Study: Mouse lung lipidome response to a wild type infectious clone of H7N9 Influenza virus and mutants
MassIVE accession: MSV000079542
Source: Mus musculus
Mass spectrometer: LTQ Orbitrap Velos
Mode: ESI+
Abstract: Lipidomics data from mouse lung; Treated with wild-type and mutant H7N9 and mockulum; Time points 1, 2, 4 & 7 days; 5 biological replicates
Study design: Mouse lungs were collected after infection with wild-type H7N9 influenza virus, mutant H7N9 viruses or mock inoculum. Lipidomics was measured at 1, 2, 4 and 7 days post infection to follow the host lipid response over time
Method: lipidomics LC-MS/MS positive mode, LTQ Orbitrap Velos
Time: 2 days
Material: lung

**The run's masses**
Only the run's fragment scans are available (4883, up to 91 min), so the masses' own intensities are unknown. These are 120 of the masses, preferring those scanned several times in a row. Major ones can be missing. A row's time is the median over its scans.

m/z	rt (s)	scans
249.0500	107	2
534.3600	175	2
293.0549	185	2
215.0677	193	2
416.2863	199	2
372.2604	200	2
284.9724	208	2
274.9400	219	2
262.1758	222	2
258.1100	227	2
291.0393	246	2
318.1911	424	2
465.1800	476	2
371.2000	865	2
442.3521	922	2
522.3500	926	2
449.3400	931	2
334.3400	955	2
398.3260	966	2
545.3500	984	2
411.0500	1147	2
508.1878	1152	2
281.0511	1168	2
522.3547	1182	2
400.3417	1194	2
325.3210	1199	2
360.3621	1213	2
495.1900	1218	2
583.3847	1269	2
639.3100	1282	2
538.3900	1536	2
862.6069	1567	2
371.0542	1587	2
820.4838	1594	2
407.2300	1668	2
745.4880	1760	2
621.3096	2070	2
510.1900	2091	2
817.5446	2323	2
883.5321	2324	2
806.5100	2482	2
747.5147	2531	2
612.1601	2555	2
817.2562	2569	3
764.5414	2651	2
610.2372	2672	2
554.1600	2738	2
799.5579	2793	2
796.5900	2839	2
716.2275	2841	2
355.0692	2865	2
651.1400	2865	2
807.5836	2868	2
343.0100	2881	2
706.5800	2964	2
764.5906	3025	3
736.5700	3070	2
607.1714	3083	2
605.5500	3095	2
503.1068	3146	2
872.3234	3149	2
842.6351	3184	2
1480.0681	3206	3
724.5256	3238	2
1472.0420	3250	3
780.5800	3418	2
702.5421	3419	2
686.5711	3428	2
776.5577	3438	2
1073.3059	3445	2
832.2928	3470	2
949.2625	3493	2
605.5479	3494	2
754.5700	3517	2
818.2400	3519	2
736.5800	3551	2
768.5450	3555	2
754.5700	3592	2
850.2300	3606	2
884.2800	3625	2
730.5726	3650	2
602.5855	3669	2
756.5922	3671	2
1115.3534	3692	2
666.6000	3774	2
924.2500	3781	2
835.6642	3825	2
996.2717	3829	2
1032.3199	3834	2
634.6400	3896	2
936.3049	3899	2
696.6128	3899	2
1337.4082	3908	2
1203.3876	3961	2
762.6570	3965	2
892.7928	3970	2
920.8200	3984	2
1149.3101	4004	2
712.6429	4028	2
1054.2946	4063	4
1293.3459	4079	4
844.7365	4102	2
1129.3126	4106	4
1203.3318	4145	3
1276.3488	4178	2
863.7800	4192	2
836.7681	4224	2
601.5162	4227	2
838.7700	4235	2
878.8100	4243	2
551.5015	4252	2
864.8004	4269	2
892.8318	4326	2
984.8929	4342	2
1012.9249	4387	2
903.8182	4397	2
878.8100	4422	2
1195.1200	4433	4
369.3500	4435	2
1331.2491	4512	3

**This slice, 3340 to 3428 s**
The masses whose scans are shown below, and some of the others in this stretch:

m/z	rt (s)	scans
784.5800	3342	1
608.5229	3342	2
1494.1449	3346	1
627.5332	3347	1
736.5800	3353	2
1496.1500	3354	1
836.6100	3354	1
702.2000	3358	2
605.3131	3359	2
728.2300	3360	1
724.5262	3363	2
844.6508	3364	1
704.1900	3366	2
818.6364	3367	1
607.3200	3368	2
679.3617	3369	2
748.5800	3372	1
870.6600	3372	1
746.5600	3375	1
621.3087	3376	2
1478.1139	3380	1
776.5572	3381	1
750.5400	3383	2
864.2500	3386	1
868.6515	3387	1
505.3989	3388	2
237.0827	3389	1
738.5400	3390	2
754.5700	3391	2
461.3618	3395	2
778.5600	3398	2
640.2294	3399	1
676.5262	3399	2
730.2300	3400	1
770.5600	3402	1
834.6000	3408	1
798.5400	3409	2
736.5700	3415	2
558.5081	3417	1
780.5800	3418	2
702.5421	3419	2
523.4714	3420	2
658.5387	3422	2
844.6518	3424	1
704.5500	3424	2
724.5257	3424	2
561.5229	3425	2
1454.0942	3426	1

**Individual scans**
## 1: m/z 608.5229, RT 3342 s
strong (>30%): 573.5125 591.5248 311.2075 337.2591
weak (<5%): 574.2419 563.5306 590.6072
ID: Best ion formula, uncertain: C37H70NO5+.
Peaks:
591.5248 C37H69NO4+•
573.5125 C37H67NO3+•

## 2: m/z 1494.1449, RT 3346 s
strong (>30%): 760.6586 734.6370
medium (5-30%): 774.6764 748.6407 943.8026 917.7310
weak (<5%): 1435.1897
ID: Best ion formula, uncertain: C80H164N2NaO16P2+. Another ion of the same compound would help confirm this. Some main peaks are unassigned, so the spectrum may be mixed.

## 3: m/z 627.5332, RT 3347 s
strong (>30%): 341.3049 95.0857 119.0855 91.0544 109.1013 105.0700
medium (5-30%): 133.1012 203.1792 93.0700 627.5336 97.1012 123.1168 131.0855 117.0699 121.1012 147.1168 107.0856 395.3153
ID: Best ion formula, uncertain: C41H71O4+.
Peaks:
627.5336 precursor
395.3153 C24H43O4+
341.3049 C21H41O3+
203.1792 C15H23+
147.1168 C11H15+
133.1012 C10H13+
131.0855 C10H11+
123.1168 C9H15+
121.1012 C9H13+
119.0855 C9H11+
117.0699 C9H9+
109.1013 C8H13+
107.0856 C8H11+
105.0700 C8H9+
97.1012 C7H13+
95.0857 C7H11+
93.0700 C7H9+
91.0544 C7H7+

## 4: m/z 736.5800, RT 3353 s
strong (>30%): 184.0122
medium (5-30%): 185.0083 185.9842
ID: Best ion formula, uncertain: C40H83NO8P+. Likely class: Glycerophospholipids. A better scan would help confirm this.

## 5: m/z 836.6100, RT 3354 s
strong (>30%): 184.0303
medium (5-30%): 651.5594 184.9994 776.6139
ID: Best ion formula, uncertain: C44H86NO13+. A better scan would help confirm this.
Peaks:
651.5594 C43H73NO3+•

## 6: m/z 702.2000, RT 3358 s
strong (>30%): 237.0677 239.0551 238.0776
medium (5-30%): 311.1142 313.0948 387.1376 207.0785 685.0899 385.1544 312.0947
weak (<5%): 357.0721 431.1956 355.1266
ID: Candidate ion formulas, none certain: C31H37NNaO16+, score 0.31. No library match.

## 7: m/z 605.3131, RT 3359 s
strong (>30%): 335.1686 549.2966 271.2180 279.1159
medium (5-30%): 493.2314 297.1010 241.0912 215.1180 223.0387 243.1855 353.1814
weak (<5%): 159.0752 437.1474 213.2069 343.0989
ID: [M+H]+ of C33H50O6P2, probably Bis (2,4-di-tert-butylphenyl) pentaerythritol diphosphite, CC(C)(C)c1ccc(OP2OCC3(CO2)COP(Oc2ccc(C(C)(C)C)cc2C(C)(C)C)OC3)c(C(C)(C)C)c1. Likely class: Benzene and substituted derivatives. A better scan would help confirm this.
Ranked candidates for C33H50O6P2 [M+H]+:
Bis (2,4-di-tert-butylphenyl) pentaerythritol diphosphite, CC(C)(C)c1ccc(OP2OCC3(CO2)COP(Oc2ccc(C(C)(C)C)cc2C(C)(C)C)OC3)c(C(C)(C)C)c1 0.73
other 0.27
Peaks:
297.1010 C11H23O5P2+
279.1159 C22H15+

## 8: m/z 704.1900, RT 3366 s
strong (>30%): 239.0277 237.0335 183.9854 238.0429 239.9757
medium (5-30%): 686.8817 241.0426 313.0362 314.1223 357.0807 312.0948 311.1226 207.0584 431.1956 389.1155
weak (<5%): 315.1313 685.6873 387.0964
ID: C29H33F3N3O14+ fits the precursor's mass; [M+H]+ of C29H32F3N3O14. Structure not assigned.
Peaks:
239.9757 C6HF3NO6+
239.0277 C7H6F3N2O4+
183.9854 C4HF3NO4+

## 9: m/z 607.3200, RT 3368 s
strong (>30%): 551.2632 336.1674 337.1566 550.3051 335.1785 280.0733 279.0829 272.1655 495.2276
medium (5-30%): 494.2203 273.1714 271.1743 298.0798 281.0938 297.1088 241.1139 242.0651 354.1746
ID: Best ion formula, uncertain: C33H51O6P2+. What was isolated is the M+2 isotope of that ion.

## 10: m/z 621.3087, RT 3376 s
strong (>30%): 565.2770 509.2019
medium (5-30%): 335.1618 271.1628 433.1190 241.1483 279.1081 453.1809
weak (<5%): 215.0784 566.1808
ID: Composition C33H51O7P2+; not identified further. A better scan would help confirm this. Some main peaks are unassigned, so the spectrum may be mixed.

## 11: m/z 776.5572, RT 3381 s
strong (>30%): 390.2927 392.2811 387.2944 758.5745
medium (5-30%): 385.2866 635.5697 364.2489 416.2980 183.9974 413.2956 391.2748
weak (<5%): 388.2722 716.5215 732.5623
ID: Best ion formula, uncertain: C45H79NO7P+. Likely class: Glycerophospholipids.
Peaks:
392.2811 C23H38NO4+
385.2866 C22H42O3P+
364.2489 C21H34NO4+

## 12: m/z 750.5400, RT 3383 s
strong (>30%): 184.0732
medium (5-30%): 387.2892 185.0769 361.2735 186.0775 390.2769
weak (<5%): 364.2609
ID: Composition C43H77NO7P+; not identified further. Likely class: Glycerophospholipids.
Peaks:
390.2769 C20H41NO4P+
387.2892 C25H39O3+
364.2609 C18H39NO4P+
361.2735 C23H37O3+
184.0732 C5H15NO4P+

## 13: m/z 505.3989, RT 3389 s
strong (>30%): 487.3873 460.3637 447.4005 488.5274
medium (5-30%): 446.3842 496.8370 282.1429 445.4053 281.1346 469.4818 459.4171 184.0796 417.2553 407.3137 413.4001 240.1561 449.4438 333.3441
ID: Best ion formula, uncertain: C30H53N2O4+.

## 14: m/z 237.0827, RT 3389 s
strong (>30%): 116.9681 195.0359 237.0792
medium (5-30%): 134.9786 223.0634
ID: Reads as inorganic or metal-containing ion.

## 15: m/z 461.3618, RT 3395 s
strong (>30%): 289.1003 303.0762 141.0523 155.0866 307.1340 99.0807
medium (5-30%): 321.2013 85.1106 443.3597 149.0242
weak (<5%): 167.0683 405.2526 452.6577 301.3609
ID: Composition C29H49O4+; not identified further. A better scan would help confirm this. Some main peaks are unassigned, so the spectrum may be mixed.

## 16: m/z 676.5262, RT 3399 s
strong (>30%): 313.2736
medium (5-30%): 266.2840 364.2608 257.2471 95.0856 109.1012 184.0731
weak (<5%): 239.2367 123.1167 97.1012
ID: Ion C37H75NO7P+, likely [M+H]+ of C37H74NO7P; structure open. Likely class: Glycerophospholipids.
Peaks:
364.2608 C18H39NO4P+
313.2736 C19H37O3+
266.2840 C18H36N+
257.2471 C16H33O2+
184.0731 C5H15NO4P+
109.1012 C8H13+
95.0856 C7H11+

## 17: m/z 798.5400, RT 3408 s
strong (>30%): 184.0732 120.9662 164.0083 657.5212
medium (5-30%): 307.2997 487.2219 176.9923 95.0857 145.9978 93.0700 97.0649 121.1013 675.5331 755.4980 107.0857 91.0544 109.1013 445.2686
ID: Composition C45H78NNaO7P+; not identified further. Likely class: Glycerophospholipids.
Peaks:
755.4980 C43H73NaO7P+
657.5212 C43H70NaO3+
487.2219 C25H37NaO6P+
445.2686 C21H43NaO6P+
307.2997 C21H39O+
176.9923 C3H7NaO5P+
164.0083 C2H8NNaO4P+
145.9978 C2H6NNaO3P+
121.1013 C9H13+
109.1013 C8H13+
107.0857 C8H11+
97.0649 C6H9O+
95.0857 C7H11+
93.0700 C7H9+
91.0544 C7H7+

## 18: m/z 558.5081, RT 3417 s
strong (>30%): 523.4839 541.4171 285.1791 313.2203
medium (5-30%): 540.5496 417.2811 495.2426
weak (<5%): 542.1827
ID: Best ion formula, uncertain: C33H68NO5+. A better scan would help confirm this. Some main peaks are unassigned, so the spectrum may be mixed.

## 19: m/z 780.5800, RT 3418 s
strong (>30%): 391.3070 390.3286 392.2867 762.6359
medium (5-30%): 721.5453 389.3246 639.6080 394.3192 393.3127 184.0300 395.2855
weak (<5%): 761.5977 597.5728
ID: Best ion formula, uncertain: C45H81NO7P+. What was isolated is the M+2 isotope of that ion.

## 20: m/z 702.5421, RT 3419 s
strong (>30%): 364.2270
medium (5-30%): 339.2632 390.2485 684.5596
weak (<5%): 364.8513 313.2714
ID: Best ion formula, uncertain: C39H77NO7P+. A better scan would help confirm this.

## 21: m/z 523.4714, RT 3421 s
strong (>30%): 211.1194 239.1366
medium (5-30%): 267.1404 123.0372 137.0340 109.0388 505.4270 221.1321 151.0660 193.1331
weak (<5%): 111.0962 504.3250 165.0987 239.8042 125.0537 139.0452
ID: Composition C33H63O4+; not identified further. A better scan would help confirm this.

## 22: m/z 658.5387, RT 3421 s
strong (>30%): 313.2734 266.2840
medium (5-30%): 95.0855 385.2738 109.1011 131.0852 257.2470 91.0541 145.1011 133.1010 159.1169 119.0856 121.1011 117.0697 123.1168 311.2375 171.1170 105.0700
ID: Composition C41H72NO5+; not identified further.
Peaks:
385.2738 C25H37O3+
313.2734 C19H37O3+
311.2375 C22H31O+
266.2840 C18H36N+
257.2470 C16H33O2+
171.1170 C13H15+
159.1169 C12H15+
145.1011 C11H13+
133.1010 C10H13+
131.0852 C10H11+
123.1168 C9H15+
121.1011 C9H13+
119.0856 C9H11+
117.0697 C9H9+
109.1011 C8H13+
105.0700 C8H9+
95.0855 C7H11+
91.0541 C7H7+

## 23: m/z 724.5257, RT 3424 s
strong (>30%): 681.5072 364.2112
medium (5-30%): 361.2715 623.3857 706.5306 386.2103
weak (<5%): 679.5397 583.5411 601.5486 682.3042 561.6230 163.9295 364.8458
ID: Best ion formula, uncertain: C41H75NO7P+.

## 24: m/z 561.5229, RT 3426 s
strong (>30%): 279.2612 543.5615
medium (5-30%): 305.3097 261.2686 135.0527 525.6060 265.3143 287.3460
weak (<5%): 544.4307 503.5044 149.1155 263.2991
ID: Best ion formula, uncertain: C37H69O3+. A better scan would help confirm this. Some main peaks are unassigned, so the spectrum may be mixed.

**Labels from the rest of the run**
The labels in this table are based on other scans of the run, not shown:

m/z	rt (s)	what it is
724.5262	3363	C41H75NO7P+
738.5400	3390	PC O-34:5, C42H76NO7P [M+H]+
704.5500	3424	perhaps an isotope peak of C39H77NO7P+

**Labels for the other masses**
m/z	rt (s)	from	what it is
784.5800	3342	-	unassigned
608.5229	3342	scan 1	tentatively C37H70NO5+
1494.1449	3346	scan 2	tentatively C80H164N2NaO16P2+ (the spectrum may be mixed)
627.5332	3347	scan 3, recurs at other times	tentatively C41H71O4+ (perhaps background, or a peak's tail)
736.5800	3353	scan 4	tentatively C40H83NO8P+
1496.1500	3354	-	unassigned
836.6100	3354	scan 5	tentatively C44H86NO13+
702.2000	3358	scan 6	unassigned
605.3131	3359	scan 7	likely Bis (2,4-di-tert-butylphenyl) pentaerythritol diphosphite, C33H50O6P2 [M+H]+, usually a lab contaminant
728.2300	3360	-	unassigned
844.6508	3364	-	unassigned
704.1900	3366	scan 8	probably C29H32F3N3O14 [M+H]+
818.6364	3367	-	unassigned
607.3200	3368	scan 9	perhaps an isotope peak of C33H51O6P2+
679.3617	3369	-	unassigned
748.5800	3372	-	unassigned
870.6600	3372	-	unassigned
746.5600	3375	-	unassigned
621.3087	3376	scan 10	probably C33H51O7P2+ (the spectrum may be mixed)
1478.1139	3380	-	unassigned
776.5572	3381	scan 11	tentatively C45H79NO7P+
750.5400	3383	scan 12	C43H77NO7P+
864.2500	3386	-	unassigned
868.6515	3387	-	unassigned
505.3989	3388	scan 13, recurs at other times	tentatively C30H53N2O4+ (perhaps background, or a peak's tail)
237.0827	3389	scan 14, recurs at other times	probably an inorganic or metal-containing ion (perhaps background, or a peak's tail)
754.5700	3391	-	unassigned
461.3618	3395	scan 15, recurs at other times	probably C29H49O4+ (the spectrum may be mixed) (perhaps background, or a peak's tail)
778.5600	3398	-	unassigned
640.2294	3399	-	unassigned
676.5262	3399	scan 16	probably C37H74NO7P [M+H]+
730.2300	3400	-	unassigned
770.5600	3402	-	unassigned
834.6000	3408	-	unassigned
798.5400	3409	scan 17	C45H78NNaO7P+
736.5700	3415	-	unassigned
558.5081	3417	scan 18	tentatively C33H68NO5+ (the spectrum may be mixed)
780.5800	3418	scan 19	perhaps an isotope peak of C45H81NO7P+
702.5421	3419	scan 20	tentatively C39H77NO7P+
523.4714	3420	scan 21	probably C33H63O4+
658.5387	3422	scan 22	C41H72NO5+
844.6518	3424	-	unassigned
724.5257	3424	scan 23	tentatively C41H75NO7P+
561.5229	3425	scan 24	tentatively C37H69O3+ (the spectrum may be mixed)
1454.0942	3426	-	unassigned